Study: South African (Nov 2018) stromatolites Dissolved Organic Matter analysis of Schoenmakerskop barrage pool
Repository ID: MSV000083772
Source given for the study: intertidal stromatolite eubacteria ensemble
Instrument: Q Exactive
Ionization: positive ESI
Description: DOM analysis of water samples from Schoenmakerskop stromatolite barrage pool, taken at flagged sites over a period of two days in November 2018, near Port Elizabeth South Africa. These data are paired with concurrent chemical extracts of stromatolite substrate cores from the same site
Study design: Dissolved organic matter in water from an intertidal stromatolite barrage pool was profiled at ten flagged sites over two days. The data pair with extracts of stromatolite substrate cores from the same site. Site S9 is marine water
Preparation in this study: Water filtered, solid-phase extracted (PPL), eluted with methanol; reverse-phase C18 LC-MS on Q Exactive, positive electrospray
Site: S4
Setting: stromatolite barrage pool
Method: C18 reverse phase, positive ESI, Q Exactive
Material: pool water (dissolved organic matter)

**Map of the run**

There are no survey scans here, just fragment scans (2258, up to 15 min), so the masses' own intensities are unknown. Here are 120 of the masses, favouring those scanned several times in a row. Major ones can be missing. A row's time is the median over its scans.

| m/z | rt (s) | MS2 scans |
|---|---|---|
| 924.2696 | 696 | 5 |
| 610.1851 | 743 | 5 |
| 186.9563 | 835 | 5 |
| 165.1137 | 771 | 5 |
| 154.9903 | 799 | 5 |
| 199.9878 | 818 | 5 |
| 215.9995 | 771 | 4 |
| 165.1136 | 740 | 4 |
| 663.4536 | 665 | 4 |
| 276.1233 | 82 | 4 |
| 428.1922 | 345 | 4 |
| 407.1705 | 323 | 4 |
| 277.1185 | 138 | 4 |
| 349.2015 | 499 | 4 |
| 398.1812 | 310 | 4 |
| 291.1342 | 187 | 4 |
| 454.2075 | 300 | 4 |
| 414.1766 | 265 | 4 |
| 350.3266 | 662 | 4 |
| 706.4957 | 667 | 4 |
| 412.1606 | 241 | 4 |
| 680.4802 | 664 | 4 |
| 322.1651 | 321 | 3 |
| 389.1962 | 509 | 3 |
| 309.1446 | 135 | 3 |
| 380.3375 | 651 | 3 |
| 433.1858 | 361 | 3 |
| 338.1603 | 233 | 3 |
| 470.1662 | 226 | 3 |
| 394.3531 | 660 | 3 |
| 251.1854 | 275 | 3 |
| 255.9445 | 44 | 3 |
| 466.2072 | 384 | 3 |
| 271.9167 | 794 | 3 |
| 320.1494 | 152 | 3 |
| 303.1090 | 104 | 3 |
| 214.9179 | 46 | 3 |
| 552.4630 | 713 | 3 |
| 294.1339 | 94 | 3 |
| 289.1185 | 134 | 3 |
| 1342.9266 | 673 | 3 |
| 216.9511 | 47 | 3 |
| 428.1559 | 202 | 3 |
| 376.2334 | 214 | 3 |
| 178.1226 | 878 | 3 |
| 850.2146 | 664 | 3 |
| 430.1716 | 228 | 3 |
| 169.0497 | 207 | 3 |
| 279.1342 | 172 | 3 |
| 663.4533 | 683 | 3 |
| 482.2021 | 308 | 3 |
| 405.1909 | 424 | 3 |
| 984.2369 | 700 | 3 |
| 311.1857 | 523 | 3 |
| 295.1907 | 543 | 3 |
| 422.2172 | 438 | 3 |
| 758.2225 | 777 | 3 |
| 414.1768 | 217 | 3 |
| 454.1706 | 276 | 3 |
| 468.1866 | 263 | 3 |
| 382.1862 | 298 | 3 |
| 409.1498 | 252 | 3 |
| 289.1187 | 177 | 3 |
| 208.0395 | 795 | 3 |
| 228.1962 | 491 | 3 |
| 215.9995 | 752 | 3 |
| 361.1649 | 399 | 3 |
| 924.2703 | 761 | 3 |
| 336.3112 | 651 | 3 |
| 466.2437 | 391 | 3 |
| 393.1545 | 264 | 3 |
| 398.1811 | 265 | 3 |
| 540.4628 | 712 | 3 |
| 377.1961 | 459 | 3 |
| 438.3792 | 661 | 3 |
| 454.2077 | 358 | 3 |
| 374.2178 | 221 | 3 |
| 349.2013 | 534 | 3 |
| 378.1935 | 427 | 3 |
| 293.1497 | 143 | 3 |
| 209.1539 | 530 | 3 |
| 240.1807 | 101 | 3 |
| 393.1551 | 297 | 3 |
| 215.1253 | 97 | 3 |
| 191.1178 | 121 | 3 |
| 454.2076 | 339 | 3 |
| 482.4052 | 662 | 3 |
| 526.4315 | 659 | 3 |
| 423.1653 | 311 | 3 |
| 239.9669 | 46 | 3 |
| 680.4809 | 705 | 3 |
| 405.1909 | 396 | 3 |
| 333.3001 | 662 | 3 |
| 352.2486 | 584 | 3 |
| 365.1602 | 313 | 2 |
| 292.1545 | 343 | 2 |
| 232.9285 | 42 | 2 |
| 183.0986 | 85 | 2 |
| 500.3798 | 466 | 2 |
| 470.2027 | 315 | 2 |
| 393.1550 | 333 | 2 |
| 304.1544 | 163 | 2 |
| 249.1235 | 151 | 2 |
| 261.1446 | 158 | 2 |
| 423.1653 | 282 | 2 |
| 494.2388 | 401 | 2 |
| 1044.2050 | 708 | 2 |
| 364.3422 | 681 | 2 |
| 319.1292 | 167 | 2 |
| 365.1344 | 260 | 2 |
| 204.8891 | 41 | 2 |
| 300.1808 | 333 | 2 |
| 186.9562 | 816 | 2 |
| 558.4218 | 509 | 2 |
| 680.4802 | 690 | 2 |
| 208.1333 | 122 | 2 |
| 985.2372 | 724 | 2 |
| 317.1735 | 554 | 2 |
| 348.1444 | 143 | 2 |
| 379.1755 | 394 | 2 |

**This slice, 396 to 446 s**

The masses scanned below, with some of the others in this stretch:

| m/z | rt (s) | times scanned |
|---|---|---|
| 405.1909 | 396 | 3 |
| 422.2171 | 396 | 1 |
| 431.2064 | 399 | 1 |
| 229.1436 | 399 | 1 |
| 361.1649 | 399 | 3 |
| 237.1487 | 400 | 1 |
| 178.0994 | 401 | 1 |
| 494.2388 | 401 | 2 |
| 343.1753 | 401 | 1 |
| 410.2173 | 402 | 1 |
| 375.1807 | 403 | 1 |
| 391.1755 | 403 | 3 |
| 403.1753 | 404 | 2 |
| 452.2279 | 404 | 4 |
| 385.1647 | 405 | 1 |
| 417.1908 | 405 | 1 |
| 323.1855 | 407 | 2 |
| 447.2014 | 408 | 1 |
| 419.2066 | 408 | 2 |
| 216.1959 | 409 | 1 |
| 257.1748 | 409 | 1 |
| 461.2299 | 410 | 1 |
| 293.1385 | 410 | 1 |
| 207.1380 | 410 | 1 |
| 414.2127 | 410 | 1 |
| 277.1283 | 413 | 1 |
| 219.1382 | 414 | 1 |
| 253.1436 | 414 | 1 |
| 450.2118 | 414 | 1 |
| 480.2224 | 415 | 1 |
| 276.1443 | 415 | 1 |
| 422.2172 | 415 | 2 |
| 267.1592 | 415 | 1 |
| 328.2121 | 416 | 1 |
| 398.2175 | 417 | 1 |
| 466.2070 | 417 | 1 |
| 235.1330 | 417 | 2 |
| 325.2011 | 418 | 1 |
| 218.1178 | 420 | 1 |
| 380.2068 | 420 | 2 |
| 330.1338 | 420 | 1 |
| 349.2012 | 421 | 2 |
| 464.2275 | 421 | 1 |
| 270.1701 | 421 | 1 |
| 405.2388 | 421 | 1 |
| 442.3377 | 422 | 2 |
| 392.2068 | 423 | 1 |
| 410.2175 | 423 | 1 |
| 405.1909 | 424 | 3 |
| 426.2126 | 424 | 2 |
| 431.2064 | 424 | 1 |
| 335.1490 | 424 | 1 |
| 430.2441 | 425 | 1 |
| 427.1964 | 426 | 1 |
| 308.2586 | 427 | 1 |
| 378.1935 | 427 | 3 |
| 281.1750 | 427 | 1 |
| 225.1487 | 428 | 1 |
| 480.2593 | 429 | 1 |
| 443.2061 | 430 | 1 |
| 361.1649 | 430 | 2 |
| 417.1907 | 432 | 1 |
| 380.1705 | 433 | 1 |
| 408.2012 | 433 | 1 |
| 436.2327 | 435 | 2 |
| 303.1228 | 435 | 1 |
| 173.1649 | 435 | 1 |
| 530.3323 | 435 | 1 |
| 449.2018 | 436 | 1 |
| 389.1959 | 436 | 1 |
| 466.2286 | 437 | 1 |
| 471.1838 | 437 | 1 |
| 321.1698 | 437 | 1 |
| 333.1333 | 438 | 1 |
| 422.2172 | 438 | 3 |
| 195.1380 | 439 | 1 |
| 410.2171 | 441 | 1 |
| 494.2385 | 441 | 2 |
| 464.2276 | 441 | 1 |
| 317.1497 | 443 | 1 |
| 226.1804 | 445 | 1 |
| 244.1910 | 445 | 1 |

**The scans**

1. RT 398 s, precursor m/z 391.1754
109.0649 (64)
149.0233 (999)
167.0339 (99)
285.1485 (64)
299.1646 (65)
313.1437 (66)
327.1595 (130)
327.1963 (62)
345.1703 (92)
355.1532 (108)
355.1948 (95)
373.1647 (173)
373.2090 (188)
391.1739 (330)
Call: Ion formula C21H27O7+; adduct and structure open. (p = 0.99).
Annotated peaks:
  391.1739 C21H27O7+ precursor
  373.1647 C21H25O6+ loss of H2O
  355.1532 C21H23O5+ loss of 2 H2O
  345.1703 C20H25O5+ loss of CH2O2
  327.1595 C20H23O4+ loss of CH2O2 + H2O
  313.1437 C19H21O4+ loss of C2H6O3
  299.1646 C19H23O3+ loss of C2H4O4
  285.1485 C18H21O3+ loss of C3H6O4
  167.0339 C8H7O4+
  149.0233 C8H5O3+
  109.0649 C7H9O+

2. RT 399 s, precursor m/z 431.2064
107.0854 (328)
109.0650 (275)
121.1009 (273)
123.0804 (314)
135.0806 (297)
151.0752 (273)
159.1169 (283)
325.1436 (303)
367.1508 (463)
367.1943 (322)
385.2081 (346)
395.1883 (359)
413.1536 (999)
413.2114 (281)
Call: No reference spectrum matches. Formula: undetermined. Fragments with one fitting formula: 159.1169 C12H15+, 135.0806 C9H11O+, 109.0650 C7H9O+, 107.0854 C8H11+.

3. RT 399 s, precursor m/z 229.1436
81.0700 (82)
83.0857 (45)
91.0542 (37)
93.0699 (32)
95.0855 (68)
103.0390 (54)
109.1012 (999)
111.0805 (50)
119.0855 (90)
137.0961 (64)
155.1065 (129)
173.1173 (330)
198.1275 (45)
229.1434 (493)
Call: Likely formula C12H20O4 ([M+H]+, ion C12H21O4+). (p = 0.92).
Annotated peaks:
  229.1434 C12H21O4+ precursor
  173.1173 C9H17O3+ loss of C3H4O
  155.1065 C9H15O2+ loss of C3H6O2
  137.0961 C9H13O+ loss of C3H8O3
  119.0855 C9H11+
  111.0805 C7H11O+ loss of C5H10O3
  109.1012 C8H13+ loss of C4H8O4
  103.0390 C4H7O3+ loss of C8H14O
  95.0855 C7H11+ loss of C5H10O4
  83.0857 C6H11+ loss of C6H10O4
  81.0700 C6H9+ loss of C6H12O4

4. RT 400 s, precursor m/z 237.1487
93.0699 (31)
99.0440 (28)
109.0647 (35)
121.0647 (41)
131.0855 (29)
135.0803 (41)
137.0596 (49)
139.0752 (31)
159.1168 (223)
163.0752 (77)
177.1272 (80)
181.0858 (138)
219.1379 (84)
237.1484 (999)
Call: Likely formula C14H20O3 ([M+H]+, ion C14H21O3+). (p = 0.90).
Annotated peaks:
  237.1484 C14H21O3+ precursor
  219.1379 C14H19O2+ loss of H2O
  181.0858 C10H13O3+ loss of C4H8
  177.1272 C12H17O+ loss of C2H4O2
  163.0752 C10H11O2+ loss of C4H10O
  159.1168 C12H15+ loss of C2H6O3
  139.0752 C8H11O2+ loss of C6H10O
  137.0596 C8H9O2+ loss of C6H12O
  135.0803 C9H11O+ loss of C5H10O2
  131.0855 C10H11+ loss of C4H10O3
  121.0647 C8H9O+ loss of C6H12O2
  109.0647 C7H9O+ loss of C7H12O2
  99.0440 C5H7O2+ loss of C9H14O
  93.0699 C7H9+ loss of C7H12O3

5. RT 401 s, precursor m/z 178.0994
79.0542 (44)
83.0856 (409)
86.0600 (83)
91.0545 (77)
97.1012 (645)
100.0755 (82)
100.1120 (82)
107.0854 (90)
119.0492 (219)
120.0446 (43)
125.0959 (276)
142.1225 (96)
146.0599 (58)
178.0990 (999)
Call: [M+H]+ of C8H16ClNO; best candidate, uncertain: 8-chlorooctanamide, NC(=O)CCCCCCCCl. (p = 0.63).
Annotated peaks:
  178.0990 C8H17ClNO+ precursor
  142.1225 C8H16NO+ loss of HCl
  100.1120 C6H14N+ loss of C2H3ClO
  100.0755 C5H10NO+ loss of C3H7Cl
  97.1012 C7H13+ loss of CH4ClNO
  86.0600 C4H8NO+ loss of C4H9Cl
  83.0856 C6H11+ loss of C2H6ClNO
  79.0542 C6H7+
Chance of each structure for C8H16ClNO [M+H]+:
  8-chlorooctanamide, NC(=O)CCCCCCCCl, p=0.63
  other, p=0.37

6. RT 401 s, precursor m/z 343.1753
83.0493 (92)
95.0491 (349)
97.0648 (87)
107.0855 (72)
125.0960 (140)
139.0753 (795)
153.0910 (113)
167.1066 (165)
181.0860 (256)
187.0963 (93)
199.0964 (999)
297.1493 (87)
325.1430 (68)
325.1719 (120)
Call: Best ion formula, uncertain: C17H27O7+. (p = 0.79).
Annotated peaks:
  199.0964 C10H15O4+ loss of C7H12O3
  187.0963 C9H15O4+ loss of C8H12O3
  181.0860 C10H13O3+ loss of C7H14O4
  167.1066 C10H15O2+ loss of C7H12O5
  153.0910 C9H13O2+ loss of C8H14O5
  139.0753 C8H11O2+
  125.0960 C8H13O+
  107.0855 C8H11+
  97.0648 C6H9O+
  95.0491 C6H7O+
  83.0493 C5H7O+

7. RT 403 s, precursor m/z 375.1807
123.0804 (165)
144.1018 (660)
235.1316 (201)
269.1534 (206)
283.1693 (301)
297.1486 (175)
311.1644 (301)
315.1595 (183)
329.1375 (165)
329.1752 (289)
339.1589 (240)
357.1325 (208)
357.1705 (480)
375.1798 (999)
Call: Likely formula C21H26O6 ([M+H]+, ion C21H27O6+). (p = 0.84).
Annotated peaks:
  375.1798 C21H27O6+ precursor
  357.1705 C21H25O5+ loss of H2O
  339.1589 C21H23O4+ loss of 2 H2O
  329.1752 C20H25O4+ loss of CH2O2
  329.1375 C19H21O5+ loss of C2H6O
  315.1595 C19H23O4+ loss of C2H4O2
  311.1644 C20H23O3+ loss of CH2O2 + H2O
  297.1486 C19H21O3+ loss of C2H6O3
  283.1693 C19H23O2+ loss of C2H4O4
  269.1534 C18H21O2+ loss of C3H6O4

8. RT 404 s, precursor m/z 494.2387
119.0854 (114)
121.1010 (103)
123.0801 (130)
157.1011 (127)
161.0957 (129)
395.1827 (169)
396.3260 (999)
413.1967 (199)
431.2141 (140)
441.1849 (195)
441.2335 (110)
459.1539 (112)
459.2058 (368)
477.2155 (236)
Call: Ion formula C25H36NO9+; adduct and structure open. This scan alone may not settle the call.

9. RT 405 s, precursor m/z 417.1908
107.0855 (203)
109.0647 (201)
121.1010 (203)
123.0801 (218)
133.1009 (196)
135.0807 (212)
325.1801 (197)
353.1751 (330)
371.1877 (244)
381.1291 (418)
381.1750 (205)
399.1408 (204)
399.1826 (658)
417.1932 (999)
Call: Ion formula C23H29O7+; adduct and structure open. (p = 0.96).
Annotated peaks:
  417.1932 C23H29O7+ precursor
  353.1751 C22H25O4+ loss of CH2O2 + H2O
  325.1801 C21H25O3+ loss of C2H4O4
  135.0807 C9H11O+
  133.1009 C10H13+
  109.0647 C7H9O+
  107.0855 C8H11+

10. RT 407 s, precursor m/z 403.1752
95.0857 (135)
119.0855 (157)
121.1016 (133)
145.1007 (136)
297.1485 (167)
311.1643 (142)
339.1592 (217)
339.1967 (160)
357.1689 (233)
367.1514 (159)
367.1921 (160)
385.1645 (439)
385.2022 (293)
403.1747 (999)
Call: Likely formula C22H26O7 ([M+H]+, ion C22H27O7+). This scan alone may not settle the call. (p = 0.78).
Annotated peaks:
  403.1747 C22H27O7+ precursor
  385.1645 C22H25O6+ loss of H2O
  357.1689 C21H25O5+ loss of CH2O2
  339.1592 C21H23O4+ loss of CH2O2 + H2O
  311.1643 C20H23O3+ loss of C2H4O4
  297.1485 C19H21O3+ loss of C3H6O4
  145.1007 C11H13+
  119.0855 C9H11+
  95.0857 C7H11+

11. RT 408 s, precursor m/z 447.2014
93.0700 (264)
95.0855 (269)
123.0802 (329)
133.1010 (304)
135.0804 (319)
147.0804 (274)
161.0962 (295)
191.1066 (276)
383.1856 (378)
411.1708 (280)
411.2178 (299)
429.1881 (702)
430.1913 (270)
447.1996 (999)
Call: Likely formula C24H30O8 ([M+H]+, ion C24H31O8+). (p = 0.84).
Annotated peaks:
  447.1996 C24H31O8+ precursor
  383.1856 C23H27O5+ loss of CH2O2 + H2O
  191.1066 C12H15O2+
  161.0962 C11H13O+
  147.0804 C10H11O+
  135.0804 C9H11O+
  133.1010 C10H13+
  95.0855 C7H11+
  93.0700 C7H9+

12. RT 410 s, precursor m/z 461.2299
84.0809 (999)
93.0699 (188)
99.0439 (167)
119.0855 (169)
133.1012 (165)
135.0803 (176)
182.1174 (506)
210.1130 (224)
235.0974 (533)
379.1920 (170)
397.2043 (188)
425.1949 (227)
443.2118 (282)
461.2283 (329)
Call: Tentatively O=CCCCC(=O)NC1(C(=O)NCc2ccc(-c3ccccc3-c3nn[nH]n3)cc2)CCCC1 or a related isomer (C25H28N6O3, [M+H]+). (p = 0.51).
Annotated peaks:
  461.2283 C25H29N6O3+ precursor
  235.0974 C14H11N4+
  210.1130 C11H16NO3+
  182.1174 C10H16NO2+
  135.0803 C9H11O+
  133.1012 C10H13+
  119.0855 C9H11+
  99.0439 C5H7O2+
  93.0699 C7H9+
  84.0809 C5H10N+

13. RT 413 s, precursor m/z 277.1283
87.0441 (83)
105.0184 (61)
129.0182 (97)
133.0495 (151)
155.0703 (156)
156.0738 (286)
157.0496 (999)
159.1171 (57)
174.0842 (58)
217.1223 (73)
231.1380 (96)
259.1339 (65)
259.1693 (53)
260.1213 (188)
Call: Tentatively Triethyl citrate, CCOC(=O)CC(O)(CC(=O)OCC)C(=O)OCC or a related isomer (C12H20O7, [M+H]+). (p = 0.58).
Annotated peaks:
  157.0496 C7H9O4+ loss of C5H12O3
  155.0703 C8H11O3+ loss of C4H10O4
  133.0495 C5H9O4+ loss of C7H12O3
  129.0182 C5H5O4+ loss of C7H16O3
  105.0184 C3H5O4+ loss of C9H16O3
  87.0441 C4H7O2+ loss of C8H14O5
Chance of each structure for C12H20O7 [M+H]+:
  Triethyl citrate, CCOC(=O)CC(O)(CC(=O)OCC)C(=O)OCC, p=0.19
  other, p=0.81

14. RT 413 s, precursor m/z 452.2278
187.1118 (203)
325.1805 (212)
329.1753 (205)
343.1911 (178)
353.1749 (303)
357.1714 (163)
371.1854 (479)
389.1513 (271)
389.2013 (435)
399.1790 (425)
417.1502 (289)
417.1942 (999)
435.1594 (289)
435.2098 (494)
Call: Likely formula C23H30O8 ([M+NH4]+, ion C23H34NO8+). (p = 0.95).
Annotated peaks:
  399.1790 C23H27O6+ loss of 2 H2O + NH3
  371.1854 C22H27O5+
  353.1749 C22H25O4+
  343.1911 C21H27O4+ loss of C2H7NO4
  329.1753 C20H25O4+ loss of C3H9NO4
  325.1805 C21H25O3+
  187.1118 C13H15O+

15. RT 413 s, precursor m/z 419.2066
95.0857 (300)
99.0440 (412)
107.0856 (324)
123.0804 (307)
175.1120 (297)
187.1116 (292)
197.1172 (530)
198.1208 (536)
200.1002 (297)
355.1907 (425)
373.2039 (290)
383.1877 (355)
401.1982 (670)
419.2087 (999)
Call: Best ion formula, uncertain: C23H31O7+. (p = 0.79).
Annotated peaks:
  419.2087 C23H31O7+ precursor
  355.1907 C22H27O4+ loss of CH2O2 + H2O
  197.1172 C11H17O3+
  187.1116 C13H15O+
  175.1120 C12H15O+
  107.0856 C8H11+
  99.0440 C5H7O2+
  95.0857 C7H11+

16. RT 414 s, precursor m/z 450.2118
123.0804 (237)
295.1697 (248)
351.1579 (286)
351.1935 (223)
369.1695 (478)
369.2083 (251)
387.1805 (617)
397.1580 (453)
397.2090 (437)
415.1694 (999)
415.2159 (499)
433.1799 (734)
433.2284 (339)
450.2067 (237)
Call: Best ion formula, uncertain: C23H32NO8+. (p = 0.66).
Annotated peaks:
  397.2090 C20H31NO7+•
  387.1805 C22H27O6+ loss of CH5NO2
  369.1695 C22H25O5+
  351.1579 C22H23O4+
  295.1697 C20H23O2+ loss of C3H9NO6

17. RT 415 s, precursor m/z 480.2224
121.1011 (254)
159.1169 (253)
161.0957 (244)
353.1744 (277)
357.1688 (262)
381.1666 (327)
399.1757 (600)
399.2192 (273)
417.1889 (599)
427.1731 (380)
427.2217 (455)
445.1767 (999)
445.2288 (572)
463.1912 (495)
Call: Ion formula C24H34NO9+; adduct and structure open. (p = 0.99).
Annotated peaks:
  427.2217 C21H33NO8+•
  357.1688 C21H25O5+ loss of C3H9NO4
  353.1744 C22H25O4+
  161.0957 C11H13O+
  159.1169 C12H15+

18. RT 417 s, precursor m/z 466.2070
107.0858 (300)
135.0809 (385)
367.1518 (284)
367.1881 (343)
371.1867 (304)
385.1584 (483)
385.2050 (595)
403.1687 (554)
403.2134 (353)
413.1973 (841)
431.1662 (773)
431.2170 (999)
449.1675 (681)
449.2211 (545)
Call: Ion formula C23H32NO9+; adduct and structure open. This scan alone may not settle the call.

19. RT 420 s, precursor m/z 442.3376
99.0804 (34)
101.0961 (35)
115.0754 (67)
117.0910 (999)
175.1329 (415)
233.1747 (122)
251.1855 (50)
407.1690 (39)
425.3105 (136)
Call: [M+NH4]+ of C21H44O8, probably PPG (7), CC(O)COC(C)COC(C)COC(C)COC(C)COC(C)COC(C)CO. (p = 0.75). Class: Organooxygen compounds.
Annotated peaks:
  425.3105 C21H45O8+ loss of NH3
  251.1855 C12H27O5+ loss of C9H21NO3
  233.1747 C12H25O4+
  175.1329 C9H19O3+
  117.0910 C6H13O2+
  115.0754 C6H11O2+
Chance of each structure for C21H44O8 [M+NH4]+:
  PPG (7), CC(O)COC(C)COC(C)COC(C)COC(C)COC(C)COC(C)CO, p=0.75
  CC(O)COCC(C)OCC(C)OCC(C)OCC(C)OCC(C)OCC(C)O, p=0.04
  other, p=0.21

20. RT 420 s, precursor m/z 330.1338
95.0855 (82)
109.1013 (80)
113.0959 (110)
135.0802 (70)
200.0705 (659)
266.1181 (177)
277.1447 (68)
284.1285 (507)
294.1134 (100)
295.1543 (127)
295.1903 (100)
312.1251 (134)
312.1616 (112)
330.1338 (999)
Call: Ion formula C18H20NO5+; adduct and structure open. (p = 0.99).
Annotated peaks:
  330.1338 C18H20NO5+ precursor
  294.1134 C18H16NO3+ loss of 2 H2O
  284.1285 C17H18NO3+ loss of CH2O2
  266.1181 C17H16NO2+ loss of CH2O2 + H2O
  200.0705 C12H10NO2+ loss of C6H10O3
  135.0802 C9H11O+ loss of C9H9NO4
  113.0959 C7H13O+
  109.1013 C8H13+
  95.0855 C7H11+

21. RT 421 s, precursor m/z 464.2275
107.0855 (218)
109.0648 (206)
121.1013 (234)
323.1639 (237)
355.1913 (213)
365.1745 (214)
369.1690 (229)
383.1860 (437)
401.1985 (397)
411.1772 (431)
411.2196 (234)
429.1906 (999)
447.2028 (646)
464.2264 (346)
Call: Likely formula C24H30O8 ([M+NH4]+, ion C24H34NO8+). (p = 0.76).
Annotated peaks:
  464.2264 C24H34NO8+ precursor
  447.2028 C24H31O8+ loss of NH3
  429.1906 C24H29O7+ loss of H2O + NH3
  383.1860 C23H27O5+
  369.1690 C22H25O5+
  365.1745 C23H25O4+
  355.1913 C22H27O4+ loss of C2H7NO4
  323.1639 C21H23O3+
  109.0648 C7H9O+
  107.0855 C8H11+

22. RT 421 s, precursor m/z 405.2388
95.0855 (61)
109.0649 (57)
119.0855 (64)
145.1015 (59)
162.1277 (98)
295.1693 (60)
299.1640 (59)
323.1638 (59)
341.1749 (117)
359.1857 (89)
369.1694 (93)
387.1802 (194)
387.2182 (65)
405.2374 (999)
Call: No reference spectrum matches. Formula: undetermined. Fragments with one fitting formula: 162.1277 C11H16N+, 145.1015 C11H13+, 119.0855 C9H11+, 109.0649 C7H9O+, 95.0855 C7H11+.

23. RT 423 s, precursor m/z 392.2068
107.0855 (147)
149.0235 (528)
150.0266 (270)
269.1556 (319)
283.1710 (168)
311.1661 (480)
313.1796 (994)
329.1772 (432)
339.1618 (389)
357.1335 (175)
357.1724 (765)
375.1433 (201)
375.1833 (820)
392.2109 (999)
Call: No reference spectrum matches. Formula: undetermined. Fragments with one fitting formula: 107.0855 C8H11+.

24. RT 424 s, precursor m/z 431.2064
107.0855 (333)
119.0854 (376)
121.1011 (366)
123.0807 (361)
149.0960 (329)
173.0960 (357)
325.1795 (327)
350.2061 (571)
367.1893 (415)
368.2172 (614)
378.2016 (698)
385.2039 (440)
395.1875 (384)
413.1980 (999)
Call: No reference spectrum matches. Formula: undetermined. Precursor loses CH2O2 + H2O to 367.1893. Fragments with one fitting formula: 149.0960 C10H13O+, 119.0854 C9H11+, 107.0855 C8H11+.

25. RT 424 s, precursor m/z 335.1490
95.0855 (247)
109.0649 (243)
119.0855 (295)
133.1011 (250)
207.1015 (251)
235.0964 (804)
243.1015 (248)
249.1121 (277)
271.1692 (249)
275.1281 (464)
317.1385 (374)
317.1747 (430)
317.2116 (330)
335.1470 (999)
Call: Best ion formula, uncertain: C18H23O6+. (p = 0.79).
Annotated peaks:
  335.1470 C18H23O6+ precursor
  317.1385 C18H21O5+ loss of H2O
  275.1281 C16H19O4+ loss of C2H4O2
  249.1121 C14H17O4+ loss of C4H6O2
  243.1015 C15H15O3+ loss of C3H8O3
  235.0964 C13H15O4+ loss of C5H8O2
  207.1015 C12H15O3+ loss of C6H8O3
  133.1011 C10H13+
  119.0855 C9H11+
  109.0649 C7H9O+
  95.0855 C7H11+

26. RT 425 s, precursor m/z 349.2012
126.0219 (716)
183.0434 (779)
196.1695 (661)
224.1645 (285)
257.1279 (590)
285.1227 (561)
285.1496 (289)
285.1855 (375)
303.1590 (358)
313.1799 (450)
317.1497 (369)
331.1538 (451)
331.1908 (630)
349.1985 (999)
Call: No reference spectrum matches. Formula: undetermined. Precursor loses H2O to 331.1908, 2 H2O to 313.1799, C2H6O to 303.1590, CH2O2 + H2O to 285.1855.

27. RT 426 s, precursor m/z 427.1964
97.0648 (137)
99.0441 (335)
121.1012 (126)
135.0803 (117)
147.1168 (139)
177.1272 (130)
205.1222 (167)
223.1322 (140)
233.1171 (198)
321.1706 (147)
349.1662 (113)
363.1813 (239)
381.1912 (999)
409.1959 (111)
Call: Best ion formula, uncertain: C21H31O9+. (p = 0.82).
Annotated peaks:
  381.1912 C20H29O7+ loss of CH2O2
  363.1813 C20H27O6+ loss of CH2O2 + H2O
  321.1706 C18H25O5+ loss of C3H6O4
  233.1171 C14H17O3+ loss of C7H14O6
  223.1322 C13H19O3+
  205.1222 C13H17O2+
  177.1272 C12H17O+
  147.1168 C11H15+
  135.0803 C9H11O+
  99.0441 C5H7O2+
  97.0648 C6H9O+

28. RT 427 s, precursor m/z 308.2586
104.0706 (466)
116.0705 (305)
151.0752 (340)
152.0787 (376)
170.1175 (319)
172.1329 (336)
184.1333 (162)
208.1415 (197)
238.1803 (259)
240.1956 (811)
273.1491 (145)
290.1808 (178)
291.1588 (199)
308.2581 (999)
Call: Best ion formula, uncertain: C19H34NO2+. (p = 0.79).
Annotated peaks:
  308.2581 C19H34NO2+ precursor
  240.1956 C14H26NO2+ loss of C5H8
  238.1803 C14H24NO2+ loss of C5H10
  184.1333 C10H18NO2+ loss of C9H16
  172.1329 C9H18NO2+ loss of C10H16
  170.1175 C9H16NO2+ loss of C10H18
  151.0752 C9H11O2+ loss of C10H23N
  116.0705 C5H10NO2+ loss of C14H24
  104.0706 C4H10NO2+

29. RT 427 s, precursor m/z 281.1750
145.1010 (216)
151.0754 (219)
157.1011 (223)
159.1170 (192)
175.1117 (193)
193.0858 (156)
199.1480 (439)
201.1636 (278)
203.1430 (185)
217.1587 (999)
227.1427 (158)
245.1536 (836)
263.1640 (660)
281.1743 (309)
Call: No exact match. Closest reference: 5,8-Dihydroxy-3,5,8-trimethyl-4a,5,6,7,7a,8,9,9a-octahydroazuleno[6,5-b]furan-2(4H)-one, CC1=C2CC3C(CCC3(C)O)C(C)(O)CC2OC1=O ([M+H]+ 267.1591), shifted by +14.0157 (+CH2). Ion C16H25O4+, neutral C16H24O4. The scaffold is a hypothesis.
Annotated peaks:
  281.1743 C16H25O4+ precursor
  263.1640 C16H23O3+ loss of H2O
  245.1536 C16H21O2+ loss of 2 H2O
  227.1427 C16H19O+ loss of 3 H2O
  217.1587 C15H21O+ loss of CH2O2 + H2O
  203.1430 C14H19O+ loss of C2H6O3
  201.1636 C15H21+ loss of CH4O4
  199.1480 C15H19+
  175.1117 C12H15O+ loss of C4H10O3
  159.1170 C12H15+ loss of C4H10O4
  151.0754 C9H11O2+ loss of C7H14O2
  145.1010 C11H13+ loss of C5H12O4

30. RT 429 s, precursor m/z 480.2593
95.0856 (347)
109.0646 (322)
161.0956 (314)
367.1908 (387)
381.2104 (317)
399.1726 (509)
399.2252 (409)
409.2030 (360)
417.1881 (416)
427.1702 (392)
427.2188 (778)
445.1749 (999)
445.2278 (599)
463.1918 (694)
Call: Ion formula C25H38NO8+; adduct and structure open. (p = 0.98).
Annotated peaks:
  427.2188 C21H33NO8+•
  399.2252 C20H33NO7+•
  367.1908 C23H27O4+
  161.0956 C11H13O+
  109.0646 C7H9O+
  95.0856 C7H11+

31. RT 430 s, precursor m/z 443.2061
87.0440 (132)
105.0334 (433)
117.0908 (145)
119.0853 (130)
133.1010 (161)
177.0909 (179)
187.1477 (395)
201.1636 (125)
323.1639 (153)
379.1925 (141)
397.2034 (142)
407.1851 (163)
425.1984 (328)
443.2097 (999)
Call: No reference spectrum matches. Formula: undetermined. Precursor loses 2 H2O to 407.1851. Fragments with one fitting formula: 133.1010 C10H13+, 119.0853 C9H11+, 117.0908 C6H13O2+, 87.0440 C4H7O2+.

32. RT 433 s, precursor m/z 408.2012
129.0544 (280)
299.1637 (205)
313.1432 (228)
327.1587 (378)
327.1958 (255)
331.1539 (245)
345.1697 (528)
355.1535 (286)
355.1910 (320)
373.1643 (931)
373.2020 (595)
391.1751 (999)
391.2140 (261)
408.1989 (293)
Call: Likely formula C21H26O7 ([M+NH4]+, ion C21H30NO7+). (p = 0.94).
Annotated peaks:
  408.1989 C21H30NO7+ precursor
  391.1751 C21H27O7+ loss of NH3
  373.1643 C21H25O6+ loss of H2O + NH3
  355.1535 C21H23O5+ loss of 2 H2O + NH3
  345.1697 C20H25O5+ loss of CH5NO2
  331.1539 C19H23O5+ loss of C2H7NO2
  327.1587 C20H23O4+
  313.1432 C19H21O4+
  299.1637 C19H23O3+ loss of C2H7NO4
  129.0544 C6H9O3+

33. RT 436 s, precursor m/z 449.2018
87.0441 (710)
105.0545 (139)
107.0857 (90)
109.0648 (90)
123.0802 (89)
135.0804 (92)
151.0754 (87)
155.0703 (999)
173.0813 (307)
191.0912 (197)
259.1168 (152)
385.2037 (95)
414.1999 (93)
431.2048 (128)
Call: Tentatively CC(O)CC(=O)OC(C)CC(=O)OC(C)CC(=O)OC(C)CC(=O)OC(C)CC(=O)O or a related isomer (C20H32O11, [M+H]+). (p = 0.51).
Annotated peaks:
  259.1168 C12H19O6+ loss of C8H14O5
  191.0912 C8H15O5+
  173.0813 C8H13O4+
  155.0703 C8H11O3+
  151.0754 C9H11O2+
  135.0804 C9H11O+
  109.0648 C7H9O+
  107.0857 C8H11+
  105.0545 C4H9O3+
  87.0441 C4H7O2+
Chance of each structure for C20H32O11 [M+H]+:
  CC(O)CC(=O)OC(C)CC(=O)OC(C)CC(=O)OC(C)CC(=O)OC(C)CC(=O)O, p=0.31
  other, p=0.69

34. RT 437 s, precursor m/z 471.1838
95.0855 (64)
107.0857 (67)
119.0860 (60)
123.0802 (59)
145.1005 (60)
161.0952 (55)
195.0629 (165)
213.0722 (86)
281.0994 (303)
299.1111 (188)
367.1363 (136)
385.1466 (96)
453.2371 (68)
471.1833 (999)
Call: Comes out with scan 33, and together they fit one molecule, C20H32O11, as [M+H]+ there and [M+Na]+ here. The ion is then C20H32NaO11+.
Annotated peaks:
  471.1833 C20H32NaO11+ precursor
  385.1466 C16H26NaO9+ loss of C4H6O2
  367.1363 C16H24NaO8+ loss of C4H8O3
  299.1111 C12H20NaO7+ loss of C8H12O4
  281.0994 C12H18NaO6+ loss of C8H14O5
  195.0629 C8H12NaO4+
  161.0952 C11H13O+
  145.1005 C11H13+
  119.0860 C9H11+
  107.0857 C8H11+
  95.0855 C7H11+
Chance of each structure for C20H32O11 [M+Na]+:
  CC(O)CC(=O)OC(C)CC(=O)OC(C)CC(=O)OC(C)CC(=O)OC(C)CC(=O)O, p=0.38
  COCOC(C=CC(=O)O)C(C)OC(=O)C=CC(OCOC)C(C)OC(=O)CC(C)O, p=0.04
  other, p=0.58

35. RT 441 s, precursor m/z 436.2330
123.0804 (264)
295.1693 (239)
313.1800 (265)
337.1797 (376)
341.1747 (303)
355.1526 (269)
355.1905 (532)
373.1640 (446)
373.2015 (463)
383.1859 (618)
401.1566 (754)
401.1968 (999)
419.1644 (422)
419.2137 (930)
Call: Likely formula C23H30O7 ([M+NH4]+, ion C23H34NO7+). (p = 0.93).
Annotated peaks:
  401.1968 C23H29O6+ loss of H2O + NH3
  383.1859 C23H27O5+ loss of 2 H2O + NH3
  373.2015 C22H29O5+ loss of CH5NO2
  373.1640 C21H25O6+
  355.1905 C22H27O4+
  355.1526 C21H23O5+
  341.1747 C21H25O4+
  337.1797 C22H25O3+
  313.1800 C20H25O3+ loss of C3H9NO4
  295.1693 C20H23O2+

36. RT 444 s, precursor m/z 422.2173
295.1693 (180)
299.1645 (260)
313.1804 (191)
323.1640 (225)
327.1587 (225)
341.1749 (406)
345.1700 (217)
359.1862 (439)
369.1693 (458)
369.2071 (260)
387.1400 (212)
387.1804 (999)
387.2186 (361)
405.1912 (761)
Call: Likely formula C22H28O7 ([M+NH4]+, ion C22H32NO7+). (p = 0.94).
Annotated peaks:
  405.1912 C22H29O7+ loss of NH3
  387.1804 C22H27O6+ loss of H2O + NH3
  369.1693 C22H25O5+ loss of 2 H2O + NH3
  359.1862 C21H27O5+ loss of CH5NO2
  345.1700 C20H25O5+ loss of C2H7NO2
  341.1749 C21H25O4+
  327.1587 C20H23O4+
  323.1640 C21H23O3+
  313.1804 C20H25O3+ loss of C2H7NO4
  299.1645 C19H23O3+ loss of C3H9NO4
  295.1693 C20H23O2+

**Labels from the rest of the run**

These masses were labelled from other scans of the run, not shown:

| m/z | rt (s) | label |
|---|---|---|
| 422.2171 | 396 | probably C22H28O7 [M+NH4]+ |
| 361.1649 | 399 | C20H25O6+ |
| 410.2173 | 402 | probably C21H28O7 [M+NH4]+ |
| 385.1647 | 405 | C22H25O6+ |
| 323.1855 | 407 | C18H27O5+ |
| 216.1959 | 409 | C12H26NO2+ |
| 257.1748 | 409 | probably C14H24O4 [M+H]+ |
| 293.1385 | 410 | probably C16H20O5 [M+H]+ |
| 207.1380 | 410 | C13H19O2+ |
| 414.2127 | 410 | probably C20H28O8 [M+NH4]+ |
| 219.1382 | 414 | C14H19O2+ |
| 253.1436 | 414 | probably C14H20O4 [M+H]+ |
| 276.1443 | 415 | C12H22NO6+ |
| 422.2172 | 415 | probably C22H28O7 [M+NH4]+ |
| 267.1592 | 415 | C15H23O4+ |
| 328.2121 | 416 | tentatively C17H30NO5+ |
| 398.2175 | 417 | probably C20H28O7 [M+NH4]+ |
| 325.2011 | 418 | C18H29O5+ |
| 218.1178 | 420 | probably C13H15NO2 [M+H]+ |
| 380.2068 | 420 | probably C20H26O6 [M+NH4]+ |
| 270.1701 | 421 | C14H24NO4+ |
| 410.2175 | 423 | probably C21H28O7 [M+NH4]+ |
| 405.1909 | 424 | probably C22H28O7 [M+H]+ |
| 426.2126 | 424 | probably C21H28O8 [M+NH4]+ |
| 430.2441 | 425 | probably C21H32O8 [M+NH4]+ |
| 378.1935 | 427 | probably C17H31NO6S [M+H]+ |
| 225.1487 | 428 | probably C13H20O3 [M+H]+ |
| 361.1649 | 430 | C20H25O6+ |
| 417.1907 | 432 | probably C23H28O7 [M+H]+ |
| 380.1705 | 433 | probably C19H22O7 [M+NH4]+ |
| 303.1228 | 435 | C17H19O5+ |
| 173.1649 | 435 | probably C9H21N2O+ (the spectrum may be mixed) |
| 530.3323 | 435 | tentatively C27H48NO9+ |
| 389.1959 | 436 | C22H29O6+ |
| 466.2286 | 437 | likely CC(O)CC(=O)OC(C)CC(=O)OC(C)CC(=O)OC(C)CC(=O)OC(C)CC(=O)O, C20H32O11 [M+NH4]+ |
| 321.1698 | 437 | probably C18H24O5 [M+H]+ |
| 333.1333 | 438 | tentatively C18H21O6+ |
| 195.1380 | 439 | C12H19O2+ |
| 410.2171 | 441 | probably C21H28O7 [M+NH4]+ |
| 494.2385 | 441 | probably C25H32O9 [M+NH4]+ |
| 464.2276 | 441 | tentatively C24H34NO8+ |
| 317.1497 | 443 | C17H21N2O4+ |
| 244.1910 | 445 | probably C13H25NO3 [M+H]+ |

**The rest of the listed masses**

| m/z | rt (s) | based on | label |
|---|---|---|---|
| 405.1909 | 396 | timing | probably [M+H]+ of the molecule that gives 422.2171 (C22H28O7) |
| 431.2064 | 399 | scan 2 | unassigned |
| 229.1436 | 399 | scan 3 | probably C12H20O4 [M+H]+ |
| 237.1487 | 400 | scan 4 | probably C14H20O3 [M+H]+ |
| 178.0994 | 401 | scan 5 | tentatively 8-chlorooctanamide, C8H16ClNO [M+H]+ |
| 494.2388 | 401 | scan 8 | probably C25H36NO9+ |
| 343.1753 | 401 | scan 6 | tentatively C17H27O7+ |
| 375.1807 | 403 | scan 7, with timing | probably [M+H-H2O]+ of the molecule that gives 410.2173 (C21H28O7) |
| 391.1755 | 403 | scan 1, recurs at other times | C21H27O7+ (perhaps background, or a peak's tail) |
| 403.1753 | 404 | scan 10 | probably C22H26O7 [M+H]+ |
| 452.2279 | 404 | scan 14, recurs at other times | probably C23H30O8 [M+NH4]+ (perhaps background, or a peak's tail) |
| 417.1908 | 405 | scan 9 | C23H29O7+ |
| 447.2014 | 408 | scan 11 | probably C24H30O8 [M+H]+ |
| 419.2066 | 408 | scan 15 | tentatively C23H31O7+ |
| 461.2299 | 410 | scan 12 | tentatively O=CCCCC(=O)NC1(C(=O)NCc2ccc(-c3ccccc3-c3nn[nH]n3)cc2)CCCC1 or an isomer, C25H28N6O3 [M+H]+ |
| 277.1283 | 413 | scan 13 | tentatively Triethyl citrate or an isomer, C12H20O7 [M+H]+, usually a lab contaminant |
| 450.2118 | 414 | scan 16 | tentatively C23H32NO8+ |
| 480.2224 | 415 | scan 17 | C24H34NO9+ |
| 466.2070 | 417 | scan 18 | probably C23H32NO9+ |
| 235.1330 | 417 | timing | probably [M+H-H2O]+ of the molecule that gives 253.1436 (C14H20O4) |
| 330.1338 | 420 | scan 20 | C18H20NO5+ |
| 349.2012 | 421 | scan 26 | unassigned |
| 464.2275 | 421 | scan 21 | probably C24H30O8 [M+NH4]+ |
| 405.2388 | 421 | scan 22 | unassigned |
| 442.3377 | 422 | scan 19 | likely PPG (7), C21H44O8 [M+NH4]+, usually a lab contaminant |
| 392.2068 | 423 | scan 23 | unassigned |
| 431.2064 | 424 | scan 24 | unassigned |
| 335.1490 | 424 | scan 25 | tentatively C18H23O6+ |
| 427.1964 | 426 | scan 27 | tentatively C21H31O9+ |
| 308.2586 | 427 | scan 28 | tentatively C19H34NO2+ |
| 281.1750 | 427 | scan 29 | probably C16H24O4 [M+H]+ |
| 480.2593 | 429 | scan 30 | C25H38NO8+ |
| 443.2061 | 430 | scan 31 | unassigned |
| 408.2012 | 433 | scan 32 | probably C21H26O7 [M+NH4]+ |
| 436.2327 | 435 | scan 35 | probably C23H30O7 [M+NH4]+ |
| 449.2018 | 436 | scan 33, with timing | probably [M+H]+ of the molecule that gives 466.2286 (C20H32O11) |
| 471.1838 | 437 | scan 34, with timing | probably [M+Na]+ of the molecule that gives 466.2286 (C20H32O11) |
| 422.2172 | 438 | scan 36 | probably C22H28O7 [M+NH4]+ |
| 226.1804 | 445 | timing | probably [M+H-H2O]+ of the molecule that gives 244.1910 (C13H25NO3) |

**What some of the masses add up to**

- At 396 s, 2 masses probably come from one molecule, C22H28O7: 422.2171 [M+NH4]+ and 405.1909 [M+H]+.
- At 402 s, 2 masses probably come from one molecule, C21H28O7: 410.2173 [M+NH4]+ and 375.1807 [M+H-H2O]+.
- At 414 s, 2 masses probably come from one molecule, C14H20O4: 253.1436 [M+H]+ and 235.1330 [M+H-H2O]+.
- At 437 s, 3 masses probably come from one molecule, likely CC(O)CC(=O)OC(C)CC(=O)OC(C)CC(=O)OC(C)CC(=O)OC(C)CC(=O)O (C20H32O11): 466.2286 [M+NH4]+, 449.2018 [M+H]+ and 471.1838 [M+Na]+.
- At 445 s, 2 masses probably come from one molecule, C13H25NO3: 244.1910 [M+H]+ and 226.1804 [M+H-H2O]+.